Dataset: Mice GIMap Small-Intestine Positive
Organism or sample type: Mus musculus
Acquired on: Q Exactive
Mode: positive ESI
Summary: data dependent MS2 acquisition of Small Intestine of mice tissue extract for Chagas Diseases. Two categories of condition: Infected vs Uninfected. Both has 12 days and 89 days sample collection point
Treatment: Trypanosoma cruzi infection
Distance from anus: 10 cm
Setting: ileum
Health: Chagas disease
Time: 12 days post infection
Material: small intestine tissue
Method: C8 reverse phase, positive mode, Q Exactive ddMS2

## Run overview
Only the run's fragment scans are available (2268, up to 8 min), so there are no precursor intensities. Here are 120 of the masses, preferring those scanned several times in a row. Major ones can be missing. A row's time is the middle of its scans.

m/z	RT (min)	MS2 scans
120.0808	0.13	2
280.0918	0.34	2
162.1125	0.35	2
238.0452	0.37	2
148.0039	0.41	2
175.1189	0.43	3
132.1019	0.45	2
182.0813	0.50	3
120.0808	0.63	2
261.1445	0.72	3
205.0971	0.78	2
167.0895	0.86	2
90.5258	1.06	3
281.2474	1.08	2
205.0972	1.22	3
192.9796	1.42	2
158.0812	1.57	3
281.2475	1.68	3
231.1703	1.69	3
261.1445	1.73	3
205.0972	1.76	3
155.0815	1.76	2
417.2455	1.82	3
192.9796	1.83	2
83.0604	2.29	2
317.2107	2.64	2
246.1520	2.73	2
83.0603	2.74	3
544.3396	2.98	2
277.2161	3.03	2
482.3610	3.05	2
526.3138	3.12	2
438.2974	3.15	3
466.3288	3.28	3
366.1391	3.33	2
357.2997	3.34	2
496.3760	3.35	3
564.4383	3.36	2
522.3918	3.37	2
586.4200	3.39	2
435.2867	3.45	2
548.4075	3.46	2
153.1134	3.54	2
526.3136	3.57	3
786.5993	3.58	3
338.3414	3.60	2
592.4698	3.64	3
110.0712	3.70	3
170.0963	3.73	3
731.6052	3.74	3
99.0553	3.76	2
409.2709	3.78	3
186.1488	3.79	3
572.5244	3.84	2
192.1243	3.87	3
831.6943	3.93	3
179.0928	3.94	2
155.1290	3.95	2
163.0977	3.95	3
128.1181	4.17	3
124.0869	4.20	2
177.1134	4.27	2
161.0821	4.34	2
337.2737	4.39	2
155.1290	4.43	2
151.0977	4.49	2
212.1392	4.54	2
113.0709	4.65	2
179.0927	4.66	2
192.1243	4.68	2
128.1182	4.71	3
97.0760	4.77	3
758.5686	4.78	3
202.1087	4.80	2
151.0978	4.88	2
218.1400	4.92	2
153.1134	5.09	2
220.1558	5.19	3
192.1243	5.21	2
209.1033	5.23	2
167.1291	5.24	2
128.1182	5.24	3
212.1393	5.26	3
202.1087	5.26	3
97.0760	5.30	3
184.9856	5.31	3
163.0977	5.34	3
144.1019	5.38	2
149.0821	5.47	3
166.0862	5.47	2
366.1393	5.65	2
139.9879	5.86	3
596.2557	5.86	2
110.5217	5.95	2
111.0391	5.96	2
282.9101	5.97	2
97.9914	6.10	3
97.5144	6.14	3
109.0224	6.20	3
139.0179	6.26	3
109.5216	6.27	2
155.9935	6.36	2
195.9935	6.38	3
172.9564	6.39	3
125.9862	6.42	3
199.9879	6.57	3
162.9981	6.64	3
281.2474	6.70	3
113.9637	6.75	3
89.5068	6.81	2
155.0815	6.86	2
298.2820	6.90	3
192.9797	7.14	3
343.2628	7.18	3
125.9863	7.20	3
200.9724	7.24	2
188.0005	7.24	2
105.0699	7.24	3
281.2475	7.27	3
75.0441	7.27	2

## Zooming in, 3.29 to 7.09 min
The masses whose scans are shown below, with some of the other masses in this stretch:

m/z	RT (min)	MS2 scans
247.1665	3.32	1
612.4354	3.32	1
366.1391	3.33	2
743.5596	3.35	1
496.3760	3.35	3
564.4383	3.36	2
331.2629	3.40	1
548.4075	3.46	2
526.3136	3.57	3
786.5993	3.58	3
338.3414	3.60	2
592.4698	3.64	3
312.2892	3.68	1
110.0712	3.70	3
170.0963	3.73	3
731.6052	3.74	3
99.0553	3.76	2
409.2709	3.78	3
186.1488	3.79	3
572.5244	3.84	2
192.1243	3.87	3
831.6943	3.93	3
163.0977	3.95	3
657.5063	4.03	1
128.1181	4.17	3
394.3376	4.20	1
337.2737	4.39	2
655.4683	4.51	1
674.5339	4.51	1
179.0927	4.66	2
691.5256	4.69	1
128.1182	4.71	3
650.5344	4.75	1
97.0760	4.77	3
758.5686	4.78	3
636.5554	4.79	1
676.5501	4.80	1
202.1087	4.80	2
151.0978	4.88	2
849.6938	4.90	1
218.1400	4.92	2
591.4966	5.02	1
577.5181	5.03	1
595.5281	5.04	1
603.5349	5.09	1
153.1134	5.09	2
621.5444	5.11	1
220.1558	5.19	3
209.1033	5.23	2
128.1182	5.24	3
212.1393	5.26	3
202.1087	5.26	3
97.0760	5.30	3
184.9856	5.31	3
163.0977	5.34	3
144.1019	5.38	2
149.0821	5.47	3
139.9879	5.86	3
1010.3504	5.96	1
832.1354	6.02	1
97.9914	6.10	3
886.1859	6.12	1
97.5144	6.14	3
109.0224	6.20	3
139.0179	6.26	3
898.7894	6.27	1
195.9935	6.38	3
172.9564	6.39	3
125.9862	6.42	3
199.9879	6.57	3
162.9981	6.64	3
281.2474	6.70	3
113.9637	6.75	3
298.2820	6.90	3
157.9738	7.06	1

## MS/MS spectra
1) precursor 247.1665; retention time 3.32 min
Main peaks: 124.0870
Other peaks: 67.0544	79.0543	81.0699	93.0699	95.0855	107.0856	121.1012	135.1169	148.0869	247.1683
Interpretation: The ion is C12H19N6+.
Assigned peaks: m/z 247.1683 precursor; m/z 148.0869 C8H10N3+ loss of C4H9N3; m/z 124.0870 C6H10N3+; m/z 107.0856 C8H11+; m/z 95.0855 C7H11+; m/z 93.0699 C7H9+; m/z 81.0699 C6H9+; m/z 79.0543 C6H7+; m/z 67.0544 C5H7+

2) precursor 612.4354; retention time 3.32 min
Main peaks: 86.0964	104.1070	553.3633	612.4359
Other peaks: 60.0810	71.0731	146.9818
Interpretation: The ion is C32H64NNaO6P+. Class: Glycerophospholipids. This ion alone may not settle the call.
Assigned peaks: m/z 612.4359 precursor; m/z 553.3633 C29H55NaO6P+ loss of C3H9N; m/z 146.9818 C2H5NaO4P+; m/z 104.1070 C5H14NO+; m/z 86.0964 C5H12N+; m/z 60.0810 C3H10N+

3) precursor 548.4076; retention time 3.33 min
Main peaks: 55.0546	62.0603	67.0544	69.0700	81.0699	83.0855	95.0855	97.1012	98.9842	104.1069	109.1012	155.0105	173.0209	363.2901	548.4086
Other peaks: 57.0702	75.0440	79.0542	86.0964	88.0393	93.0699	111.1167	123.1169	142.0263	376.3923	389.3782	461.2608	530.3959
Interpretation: Tentative composition C29H59NO6P+.
Assigned peaks: m/z 548.4086 precursor; m/z 530.3959 C29H57NO5P+ loss of H2O; m/z 389.3782 C27H49O+; m/z 173.0209 C3H10O6P+; m/z 155.0105 C3H8O5P+; m/z 142.0263 C2H9NO4P+; m/z 123.1169 C9H15+; m/z 111.1167 C8H15+; m/z 109.1012 C8H13+; m/z 104.1069 C5H14NO+; m/z 98.9842 H4O4P+; m/z 97.1012 C7H13+; m/z 95.0855 C7H11+; m/z 93.0699 C7H9+; m/z 88.0393 C3H6NO2+; m/z 86.0964 C5H12N+; m/z 83.0855 C6H11+; m/z 81.0699 C6H9+; m/z 79.0542 C6H7+; m/z 75.0440 C3H7O2+; m/z 69.0700 C5H9+; m/z 67.0544 C5H7+; m/z 62.0603 C2H8NO+; m/z 57.0702 C4H9+; m/z 55.0546 C4H7+

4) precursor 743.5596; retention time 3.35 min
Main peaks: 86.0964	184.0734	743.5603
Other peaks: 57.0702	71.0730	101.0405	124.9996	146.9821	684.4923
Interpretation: Small ions: 86.0964 C5H12N+, 57.0702 C4H9+. Formula: undetermined. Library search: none.

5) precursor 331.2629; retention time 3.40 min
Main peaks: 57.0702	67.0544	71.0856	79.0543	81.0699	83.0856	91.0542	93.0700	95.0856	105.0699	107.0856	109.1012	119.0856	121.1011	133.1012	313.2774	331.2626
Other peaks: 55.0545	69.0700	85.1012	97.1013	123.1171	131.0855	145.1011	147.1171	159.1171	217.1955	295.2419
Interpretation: The ion is C22H35O2+.
Assigned peaks: m/z 331.2626 precursor; m/z 295.2419 C22H31+ loss of 2 H2O; m/z 217.1955 C16H25+; m/z 159.1171 C12H15+; m/z 147.1171 C11H15+; m/z 145.1011 C11H13+; m/z 133.1012 C10H13+; m/z 131.0855 C10H11+; m/z 123.1171 C9H15+; m/z 121.1011 C9H13+; m/z 119.0856 C9H11+; m/z 109.1012 C8H13+; m/z 107.0856 C8H11+; m/z 105.0699 C8H9+; m/z 97.1013 C7H13+; m/z 95.0856 C7H11+; m/z 93.0700 C7H9+; m/z 91.0542 C7H7+; m/z 85.1012 C6H13+; m/z 83.0856 C6H11+; m/z 81.0699 C6H9+; m/z 79.0543 C6H7+; m/z 71.0856 C5H11+; m/z 69.0700 C5H9+; m/z 67.0544 C5H7+; m/z 57.0702 C4H9+; m/z 55.0545 C4H7+

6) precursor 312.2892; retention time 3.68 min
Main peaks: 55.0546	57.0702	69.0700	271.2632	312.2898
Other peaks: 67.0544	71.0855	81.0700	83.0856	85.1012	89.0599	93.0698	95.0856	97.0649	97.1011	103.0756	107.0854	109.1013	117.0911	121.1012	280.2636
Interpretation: Tentative composition C19H38NO2+.
Assigned peaks: m/z 312.2898 precursor; m/z 280.2636 C18H34NO+ loss of CH4O; m/z 271.2632 C17H35O2+ loss of C2H3N; m/z 121.1012 C9H13+; m/z 117.0911 C6H13O2+; m/z 109.1013 C8H13+; m/z 107.0854 C8H11+; m/z 103.0756 C5H11O2+; m/z 97.1011 C7H13+; m/z 97.0649 C6H9O+; m/z 95.0856 C7H11+; m/z 93.0698 C7H9+; m/z 85.1012 C6H13+; m/z 83.0856 C6H11+; m/z 81.0700 C6H9+; m/z 71.0855 C5H11+; m/z 69.0700 C5H9+; m/z 67.0544 C5H7+; m/z 57.0702 C4H9+; m/z 55.0546 C4H7+

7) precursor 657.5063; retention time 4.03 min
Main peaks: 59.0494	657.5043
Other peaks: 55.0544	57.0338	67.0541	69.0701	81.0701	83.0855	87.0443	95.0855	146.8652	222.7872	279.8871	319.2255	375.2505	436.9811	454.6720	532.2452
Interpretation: Tentative composition C39H70NaO6+.
Assigned peaks: m/z 657.5043 precursor; m/z 375.2505 C21H36NaO4+; m/z 319.2255 C18H32NaO3+; m/z 95.0855 C7H11+; m/z 87.0443 C4H7O2+; m/z 83.0855 C6H11+; m/z 81.0701 C6H9+; m/z 69.0701 C5H9+; m/z 67.0541 C5H7+; m/z 59.0494 C3H7O+; m/z 57.0338 C3H5O+; m/z 55.0544 C4H7+

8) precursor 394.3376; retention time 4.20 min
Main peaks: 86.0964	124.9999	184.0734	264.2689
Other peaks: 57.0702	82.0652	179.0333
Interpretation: Small ions: 86.0964 C5H12N+, 82.0652 C5H8N+, 57.0702 C4H9+. Formula: undetermined. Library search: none.

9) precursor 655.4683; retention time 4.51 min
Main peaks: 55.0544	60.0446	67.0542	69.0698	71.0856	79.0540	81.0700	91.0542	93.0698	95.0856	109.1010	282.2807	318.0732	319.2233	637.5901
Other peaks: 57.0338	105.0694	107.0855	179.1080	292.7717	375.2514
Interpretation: Small ions: 109.1010 C8H13+, 107.0855 C8H11+, 105.0694 C8H9+, 95.0856 C7H11+, 93.0698 C7H9+, 91.0542 C7H7+, 81.0700 C6H9+, 79.0540 C6H7+, 71.0856 C5H11+, 69.0698 C5H9+, 67.0542 C5H7+, 60.0446 C2H6NO+, 57.0338 C3H5O+, 55.0544 C4H7+. Often a marker: 91.0542 (benzyl or tropylium); isomers are possible. Candidate ion formulas, none certain: C39H63N2O6+, score 0.38. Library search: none.

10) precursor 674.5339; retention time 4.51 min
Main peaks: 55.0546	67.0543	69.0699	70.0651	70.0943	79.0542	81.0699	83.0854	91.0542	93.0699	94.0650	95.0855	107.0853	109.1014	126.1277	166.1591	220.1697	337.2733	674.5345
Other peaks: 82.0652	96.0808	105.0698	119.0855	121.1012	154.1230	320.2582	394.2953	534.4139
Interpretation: The ion is best explained as C41H72NO6+.
Assigned peaks: m/z 674.5345 precursor; m/z 534.4139 C32H56NO5+; m/z 394.2953 C23H40NO4+; m/z 337.2733 C21H37O3+; m/z 320.2582 C20H34NO2+; m/z 220.1697 C14H22NO+; m/z 166.1591 C11H20N+; m/z 154.1230 C9H16NO+; m/z 126.1277 C8H16N+; m/z 121.1012 C9H13+; m/z 119.0855 C9H11+; m/z 109.1014 C8H13+; m/z 107.0853 C8H11+; m/z 105.0698 C8H9+; m/z 96.0808 C6H10N+; m/z 95.0855 C7H11+; m/z 94.0650 C6H8N+; m/z 93.0699 C7H9+; m/z 91.0542 C7H7+; m/z 83.0854 C6H11+; m/z 82.0652 C5H8N+; m/z 81.0699 C6H9+; m/z 79.0542 C6H7+; m/z 70.0651 C4H8N+; m/z 69.0699 C5H9+; m/z 67.0543 C5H7+; m/z 55.0546 C4H7+

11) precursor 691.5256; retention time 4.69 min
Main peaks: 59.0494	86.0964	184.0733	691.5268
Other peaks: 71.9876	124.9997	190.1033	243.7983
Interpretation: Small ions: 86.0964 C5H12N+, 59.0494 C3H7O+. Formula: undetermined. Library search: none.

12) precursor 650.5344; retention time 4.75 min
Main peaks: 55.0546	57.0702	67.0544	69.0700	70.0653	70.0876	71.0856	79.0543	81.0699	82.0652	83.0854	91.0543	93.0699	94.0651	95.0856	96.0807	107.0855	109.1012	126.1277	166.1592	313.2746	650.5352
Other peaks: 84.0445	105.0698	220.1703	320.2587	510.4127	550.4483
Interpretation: Tentative composition C39H72NO6+.
Assigned peaks: m/z 650.5352 precursor; m/z 550.4483 C33H60NO5+; m/z 320.2587 C20H34NO2+; m/z 313.2746 C19H37O3+; m/z 220.1703 C14H22NO+; m/z 166.1592 C11H20N+; m/z 109.1012 C8H13+; m/z 107.0855 C8H11+; m/z 105.0698 C8H9+; m/z 95.0856 C7H11+; m/z 93.0699 C7H9+; m/z 91.0543 C7H7+; m/z 83.0854 C6H11+; m/z 81.0699 C6H9+; m/z 79.0543 C6H7+; m/z 71.0856 C5H11+; m/z 69.0700 C5H9+; m/z 67.0544 C5H7+; m/z 57.0702 C4H9+; m/z 55.0546 C4H7+

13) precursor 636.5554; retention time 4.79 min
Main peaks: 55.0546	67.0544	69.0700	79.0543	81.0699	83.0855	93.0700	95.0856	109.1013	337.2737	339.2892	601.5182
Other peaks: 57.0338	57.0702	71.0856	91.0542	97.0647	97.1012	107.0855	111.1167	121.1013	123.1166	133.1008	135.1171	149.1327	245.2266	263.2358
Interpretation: DG 18:1_18:2, C39H70O5, [M+NH4]+; diacylglycerol by its class-specific fragments.
Assigned peaks: m/z 601.5182 C39H69O4+ loss of H2O + NH3; m/z 339.2892 C21H39O3+; m/z 337.2737 C21H37O3+; m/z 245.2266 C18H29+; m/z 149.1327 C11H17+; m/z 135.1171 C10H15+; m/z 133.1008 C10H13+; m/z 123.1166 C9H15+; m/z 121.1013 C9H13+; m/z 111.1167 C8H15+; m/z 109.1013 C8H13+; m/z 107.0855 C8H11+; m/z 97.1012 C7H13+; m/z 97.0647 C6H9O+; m/z 95.0856 C7H11+; m/z 93.0700 C7H9+; m/z 91.0542 C7H7+; m/z 83.0855 C6H11+; m/z 81.0699 C6H9+; m/z 79.0543 C6H7+; m/z 71.0856 C5H11+; m/z 69.0700 C5H9+; m/z 67.0544 C5H7+; m/z 57.0702 C4H9+; m/z 57.0338 C3H5O+; m/z 55.0546 C4H7+

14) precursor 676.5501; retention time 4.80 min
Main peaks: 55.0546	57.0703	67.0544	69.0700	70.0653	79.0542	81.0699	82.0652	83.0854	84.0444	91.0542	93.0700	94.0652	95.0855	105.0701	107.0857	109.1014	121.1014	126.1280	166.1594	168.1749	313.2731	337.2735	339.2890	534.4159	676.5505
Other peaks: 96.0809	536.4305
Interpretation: Level 4: C41H74NO6+.
Assigned peaks: m/z 676.5505 precursor; m/z 536.4305 C32H58NO5+; m/z 534.4159 C32H56NO5+; m/z 339.2890 C21H39O3+; m/z 337.2735 C21H37O3+; m/z 313.2731 C19H37O3+; m/z 168.1749 C11H22N+; m/z 166.1594 C11H20N+; m/z 126.1280 C8H16N+; m/z 121.1014 C9H13+; m/z 109.1014 C8H13+; m/z 107.0857 C8H11+; m/z 105.0701 C8H9+; m/z 96.0809 C6H10N+; m/z 95.0855 C7H11+; m/z 94.0652 C6H8N+; m/z 93.0700 C7H9+; m/z 91.0542 C7H7+; m/z 84.0444 C4H6NO+; m/z 83.0854 C6H11+; m/z 82.0652 C5H8N+; m/z 81.0699 C6H9+; m/z 79.0542 C6H7+; m/z 70.0653 C4H8N+; m/z 69.0700 C5H9+; m/z 67.0544 C5H7+; m/z 57.0703 C4H9+; m/z 55.0546 C4H7+

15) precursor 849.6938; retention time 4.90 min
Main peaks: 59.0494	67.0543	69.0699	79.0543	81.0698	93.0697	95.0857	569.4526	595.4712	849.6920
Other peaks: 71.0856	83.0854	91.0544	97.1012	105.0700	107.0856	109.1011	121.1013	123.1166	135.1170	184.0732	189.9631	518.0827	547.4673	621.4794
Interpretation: Tentative composition C53H94NaO6+.
Assigned peaks: m/z 849.6920 precursor; m/z 569.4526 C35H62NaO4+; m/z 135.1170 C10H15+; m/z 123.1166 C9H15+; m/z 121.1013 C9H13+; m/z 109.1011 C8H13+; m/z 107.0856 C8H11+; m/z 105.0700 C8H9+; m/z 97.1012 C7H13+; m/z 95.0857 C7H11+; m/z 93.0697 C7H9+; m/z 91.0544 C7H7+; m/z 83.0854 C6H11+; m/z 81.0698 C6H9+; m/z 79.0543 C6H7+; m/z 71.0856 C5H11+; m/z 69.0699 C5H9+; m/z 67.0543 C5H7+; m/z 59.0494 C3H7O+

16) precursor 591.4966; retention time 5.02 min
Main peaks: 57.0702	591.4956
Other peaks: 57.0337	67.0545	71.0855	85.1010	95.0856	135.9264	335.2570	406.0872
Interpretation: C35H68NaO5+; most likely C35H68O5 as [M+Na]+. No structure assigned. Class: Glycerolipids.
Assigned peaks: m/z 591.4956 precursor; m/z 95.0856 C7H11+; m/z 85.1010 C6H13+; m/z 71.0855 C5H11+; m/z 67.0545 C5H7+; m/z 57.0702 C4H9+; m/z 57.0337 C3H5O+

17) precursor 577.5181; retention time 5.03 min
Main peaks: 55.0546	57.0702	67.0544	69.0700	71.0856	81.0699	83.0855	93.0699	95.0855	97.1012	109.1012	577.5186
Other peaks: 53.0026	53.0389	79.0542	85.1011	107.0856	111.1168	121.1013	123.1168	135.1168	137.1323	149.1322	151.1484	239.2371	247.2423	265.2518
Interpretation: The ion is C37H69O4+. Class: Glycerolipids.
Assigned peaks: m/z 577.5186 precursor; m/z 265.2518 C18H33O+; m/z 247.2423 C18H31+; m/z 239.2371 C16H31O+; m/z 151.1484 C11H19+; m/z 149.1322 C11H17+; m/z 137.1323 C10H17+; m/z 135.1168 C10H15+; m/z 123.1168 C9H15+; m/z 121.1013 C9H13+; m/z 111.1168 C8H15+; m/z 109.1012 C8H13+; m/z 107.0856 C8H11+; m/z 97.1012 C7H13+; m/z 95.0855 C7H11+; m/z 93.0699 C7H9+; m/z 85.1011 C6H13+; m/z 83.0855 C6H11+; m/z 81.0699 C6H9+; m/z 79.0542 C6H7+; m/z 71.0856 C5H11+; m/z 69.0700 C5H9+; m/z 67.0544 C5H7+; m/z 57.0702 C4H9+; m/z 55.0546 C4H7+; m/z 53.0389 C4H5+; m/z 53.0026 C3HO+

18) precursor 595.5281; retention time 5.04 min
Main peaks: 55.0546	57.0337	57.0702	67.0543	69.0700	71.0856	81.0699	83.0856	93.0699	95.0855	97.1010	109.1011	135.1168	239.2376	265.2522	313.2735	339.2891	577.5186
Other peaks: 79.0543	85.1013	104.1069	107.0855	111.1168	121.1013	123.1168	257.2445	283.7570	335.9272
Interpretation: C37H71O5+; most likely C37H70O5 as [M+H]+. No structure assigned. Class: Glycerolipids.
Assigned peaks: m/z 577.5186 C37H69O4+ loss of H2O; m/z 339.2891 C21H39O3+; m/z 313.2735 C19H37O3+; m/z 265.2522 C18H33O+; m/z 239.2376 C16H31O+; m/z 135.1168 C10H15+; m/z 123.1168 C9H15+; m/z 121.1013 C9H13+; m/z 111.1168 C8H15+; m/z 109.1011 C8H13+; m/z 107.0855 C8H11+; m/z 97.1010 C7H13+; m/z 95.0855 C7H11+; m/z 93.0699 C7H9+; m/z 85.1013 C6H13+; m/z 83.0856 C6H11+; m/z 81.0699 C6H9+; m/z 79.0543 C6H7+; m/z 71.0856 C5H11+; m/z 69.0700 C5H9+; m/z 67.0543 C5H7+; m/z 57.0702 C4H9+; m/z 57.0337 C3H5O+; m/z 55.0546 C4H7+

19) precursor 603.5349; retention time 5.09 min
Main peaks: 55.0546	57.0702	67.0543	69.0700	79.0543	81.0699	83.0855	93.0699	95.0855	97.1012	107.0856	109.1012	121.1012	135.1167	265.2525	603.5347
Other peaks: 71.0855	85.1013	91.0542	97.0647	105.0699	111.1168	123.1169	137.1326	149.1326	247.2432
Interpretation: The ion is C39H71O4+. Class: Glycerolipids.
Assigned peaks: m/z 603.5347 precursor; m/z 265.2525 C18H33O+; m/z 149.1326 C11H17+; m/z 137.1326 C10H17+; m/z 135.1167 C10H15+; m/z 123.1169 C9H15+; m/z 121.1012 C9H13+; m/z 111.1168 C8H15+; m/z 109.1012 C8H13+; m/z 107.0856 C8H11+; m/z 105.0699 C8H9+; m/z 97.1012 C7H13+; m/z 97.0647 C6H9O+; m/z 95.0855 C7H11+; m/z 93.0699 C7H9+; m/z 91.0542 C7H7+; m/z 85.1013 C6H13+; m/z 83.0855 C6H11+; m/z 81.0699 C6H9+; m/z 79.0543 C6H7+; m/z 71.0855 C5H11+; m/z 69.0700 C5H9+; m/z 67.0543 C5H7+; m/z 57.0702 C4H9+; m/z 55.0546 C4H7+

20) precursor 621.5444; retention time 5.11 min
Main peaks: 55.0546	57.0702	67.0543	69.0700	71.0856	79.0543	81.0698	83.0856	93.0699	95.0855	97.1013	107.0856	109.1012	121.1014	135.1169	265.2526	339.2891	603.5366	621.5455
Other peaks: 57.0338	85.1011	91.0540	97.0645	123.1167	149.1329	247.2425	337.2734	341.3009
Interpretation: Tentative composition C39H73O5+.
Assigned peaks: m/z 621.5455 precursor; m/z 603.5366 C39H71O4+ loss of H2O; m/z 339.2891 C21H39O3+; m/z 337.2734 C21H37O3+; m/z 265.2526 C18H33O+; m/z 247.2425 C18H31+; m/z 149.1329 C11H17+; m/z 135.1169 C10H15+; m/z 123.1167 C9H15+; m/z 121.1014 C9H13+; m/z 109.1012 C8H13+; m/z 107.0856 C8H11+; m/z 97.1013 C7H13+; m/z 97.0645 C6H9O+; m/z 95.0855 C7H11+; m/z 93.0699 C7H9+; m/z 91.0540 C7H7+; m/z 85.1011 C6H13+; m/z 83.0856 C6H11+; m/z 81.0698 C6H9+; m/z 79.0543 C6H7+; m/z 71.0856 C5H11+; m/z 69.0700 C5H9+; m/z 67.0543 C5H7+; m/z 57.0702 C4H9+; m/z 57.0338 C3H5O+; m/z 55.0546 C4H7+

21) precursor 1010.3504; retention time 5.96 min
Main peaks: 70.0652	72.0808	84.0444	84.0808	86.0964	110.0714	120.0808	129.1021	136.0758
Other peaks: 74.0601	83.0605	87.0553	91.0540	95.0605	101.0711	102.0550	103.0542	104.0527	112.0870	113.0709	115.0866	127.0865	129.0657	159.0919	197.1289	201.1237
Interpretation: Small ions: 159.0919 C10H11N2+, 136.0758 C8H10NO+, 129.1021 C6H13N2O+, 129.0657 C5H9N2O2+, 120.0808 C8H10N+, 115.0866 C5H11N2O+, 112.0870 C5H10N3+, 110.0714 C5H8N3+, 102.0550 C4H8NO2+, 101.0711 C4H9N2O+, 95.0605 C5H7N2+, 91.0540 C7H7+, 87.0553 C3H7N2O+, 86.0964 C5H12N+, 84.0808 C5H10N+, 84.0444 C4H6NO+, 83.0605 C4H7N2+, 74.0601 C3H8NO+, 72.0808 C4H10N+, 70.0652 C4H8N+. Often a marker: 136.0758 (tyrosine immonium), 120.0808 (phenylalanine immonium), 110.0714 (histidine immonium); isomers are possible. Formula: undetermined. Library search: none.

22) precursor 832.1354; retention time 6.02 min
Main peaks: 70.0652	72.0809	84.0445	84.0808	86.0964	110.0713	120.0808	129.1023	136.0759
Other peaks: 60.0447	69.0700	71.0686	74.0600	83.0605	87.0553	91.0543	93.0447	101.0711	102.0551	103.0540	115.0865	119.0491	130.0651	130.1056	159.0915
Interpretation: Small ions: 159.0915 C10H11N2+, 136.0759 C8H10NO+, 130.0651 C9H8N+, 129.1023 C6H13N2O+, 120.0808 C8H10N+, 110.0713 C5H8N3+, 102.0551 C4H8NO2+, 101.0711 C4H9N2O+, 93.0447 C5H5N2+, 91.0543 C7H7+, 87.0553 C3H7N2O+, 86.0964 C5H12N+, 84.0808 C5H10N+, 84.0445 C4H6NO+, 83.0605 C4H7N2+, 74.0600 C3H8NO+, 72.0809 C4H10N+, 70.0652 C4H8N+, 69.0700 C5H9+, 60.0447 C2H6NO+. Often a marker: 136.0759 (tyrosine immonium), 120.0808 (phenylalanine immonium), 110.0713 (histidine immonium); isomers are possible. Formula: undetermined. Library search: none.

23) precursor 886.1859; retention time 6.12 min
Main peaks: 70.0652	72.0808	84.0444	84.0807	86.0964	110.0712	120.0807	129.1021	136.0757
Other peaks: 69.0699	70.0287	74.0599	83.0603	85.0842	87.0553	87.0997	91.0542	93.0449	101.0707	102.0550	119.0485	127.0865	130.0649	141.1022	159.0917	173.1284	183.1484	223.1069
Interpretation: Small ions: 173.1284 C8H17N2O2+, 159.0917 C10H11N2+, 141.1022 C7H13N2O+, 136.0757 C8H10NO+, 129.1021 C6H13N2O+, 120.0807 C8H10N+, 110.0712 C5H8N3+, 102.0550 C4H8NO2+, 101.0707 C4H9N2O+, 93.0449 C5H5N2+, 91.0542 C7H7+, 87.0553 C3H7N2O+, 86.0964 C5H12N+, 84.0807 C5H10N+, 84.0444 C4H6NO+, 83.0603 C4H7N2+, 74.0599 C3H8NO+, 72.0808 C4H10N+, 70.0652 C4H8N+, 70.0287 C3H4NO+, 69.0699 C5H9+. Often a marker: 136.0757 (tyrosine immonium), 120.0807 (phenylalanine immonium), 110.0712 (histidine immonium); isomers are possible. Formula: undetermined. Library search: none.

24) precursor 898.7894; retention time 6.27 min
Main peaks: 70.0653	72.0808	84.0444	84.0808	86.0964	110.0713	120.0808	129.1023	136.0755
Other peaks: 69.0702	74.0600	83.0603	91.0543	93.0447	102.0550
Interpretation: Small ions: 136.0755 C8H10NO+, 129.1023 C6H13N2O+, 120.0808 C8H10N+, 110.0713 C5H8N3+, 91.0543 C7H7+, 86.0964 C5H12N+, 84.0808 C5H10N+, 84.0444 C4H6NO+, 83.0603 C4H7N2+, 72.0808 C4H10N+, 70.0653 C4H8N+, 69.0702 C5H9+. Often a marker: 136.0755 (tyrosine immonium), 120.0808 (phenylalanine immonium), 110.0713 (histidine immonium); isomers are possible. Formula: undetermined. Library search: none.

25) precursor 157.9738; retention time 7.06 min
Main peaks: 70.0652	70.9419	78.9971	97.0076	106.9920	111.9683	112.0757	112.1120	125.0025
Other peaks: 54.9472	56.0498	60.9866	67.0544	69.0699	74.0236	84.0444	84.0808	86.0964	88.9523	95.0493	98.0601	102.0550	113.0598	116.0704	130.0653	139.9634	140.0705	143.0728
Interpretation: Losses from the precursor: CH2O2 to 111.9683. Formula: undetermined. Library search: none.

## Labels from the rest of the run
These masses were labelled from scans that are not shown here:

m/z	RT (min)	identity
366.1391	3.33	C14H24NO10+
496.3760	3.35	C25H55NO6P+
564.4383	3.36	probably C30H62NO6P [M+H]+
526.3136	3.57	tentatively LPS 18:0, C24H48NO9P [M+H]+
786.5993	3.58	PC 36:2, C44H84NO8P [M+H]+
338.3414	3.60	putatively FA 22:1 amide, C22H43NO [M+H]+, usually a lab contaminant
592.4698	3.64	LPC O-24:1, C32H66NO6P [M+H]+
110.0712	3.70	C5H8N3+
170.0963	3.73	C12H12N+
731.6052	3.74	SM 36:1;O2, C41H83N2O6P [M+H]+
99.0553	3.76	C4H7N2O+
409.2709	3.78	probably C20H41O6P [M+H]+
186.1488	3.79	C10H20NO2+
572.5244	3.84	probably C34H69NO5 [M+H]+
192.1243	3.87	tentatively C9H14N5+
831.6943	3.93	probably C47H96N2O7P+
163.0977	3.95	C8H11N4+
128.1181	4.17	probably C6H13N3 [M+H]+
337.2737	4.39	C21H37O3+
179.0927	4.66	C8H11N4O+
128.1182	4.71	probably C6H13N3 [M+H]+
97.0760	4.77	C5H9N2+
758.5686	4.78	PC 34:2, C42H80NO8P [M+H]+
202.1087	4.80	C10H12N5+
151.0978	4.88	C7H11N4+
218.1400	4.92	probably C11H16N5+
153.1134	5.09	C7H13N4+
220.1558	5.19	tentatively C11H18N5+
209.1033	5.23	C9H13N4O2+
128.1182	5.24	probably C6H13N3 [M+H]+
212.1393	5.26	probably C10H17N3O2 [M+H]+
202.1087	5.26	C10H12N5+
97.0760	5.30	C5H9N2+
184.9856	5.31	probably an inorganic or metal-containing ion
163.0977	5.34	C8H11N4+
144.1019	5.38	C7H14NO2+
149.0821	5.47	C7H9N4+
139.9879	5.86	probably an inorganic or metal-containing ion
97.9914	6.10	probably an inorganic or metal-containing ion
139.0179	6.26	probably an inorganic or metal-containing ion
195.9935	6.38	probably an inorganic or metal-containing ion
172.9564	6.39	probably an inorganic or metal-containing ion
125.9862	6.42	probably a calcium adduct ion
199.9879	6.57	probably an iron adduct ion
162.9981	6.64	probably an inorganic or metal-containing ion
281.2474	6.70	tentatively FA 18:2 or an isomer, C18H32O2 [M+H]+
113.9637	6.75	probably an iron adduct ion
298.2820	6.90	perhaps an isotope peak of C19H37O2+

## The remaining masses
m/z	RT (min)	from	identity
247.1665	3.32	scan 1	C12H19N6+
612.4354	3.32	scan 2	probably C32H64NNaO6P+
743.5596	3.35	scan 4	unassigned
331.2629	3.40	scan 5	C22H35O2+
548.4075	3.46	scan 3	tentatively C29H59NO6P+
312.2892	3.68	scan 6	tentatively C19H38NO2+
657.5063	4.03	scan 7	tentatively C39H70NaO6+
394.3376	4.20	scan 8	unassigned
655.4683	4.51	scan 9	unassigned
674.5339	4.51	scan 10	C41H72NO6+
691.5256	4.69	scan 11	unassigned
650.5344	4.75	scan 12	tentatively C39H72NO6+
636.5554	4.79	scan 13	DG 18:1_18:2, C39H70O5 [M+NH4]+
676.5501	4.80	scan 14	C41H74NO6+
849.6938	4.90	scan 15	tentatively C53H94NaO6+
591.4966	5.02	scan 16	probably C35H68O5 [M+Na]+
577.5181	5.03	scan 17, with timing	probably [M+H-H2O]+ of the molecule that gives 595.5281 (C37H70O5)
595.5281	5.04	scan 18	probably C37H70O5 [M+H]+
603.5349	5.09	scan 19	C39H71O4+
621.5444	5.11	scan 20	tentatively C39H73O5+
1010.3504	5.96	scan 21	unassigned
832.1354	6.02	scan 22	unassigned
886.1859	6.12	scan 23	unassigned
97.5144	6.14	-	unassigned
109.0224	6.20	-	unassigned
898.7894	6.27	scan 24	unassigned
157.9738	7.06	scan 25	unassigned

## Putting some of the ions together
- At 5.04 min, 2 masses probably come from one molecule, C37H70O5: 595.5281 [M+H]+ and 577.5181 [M+H-H2O]+.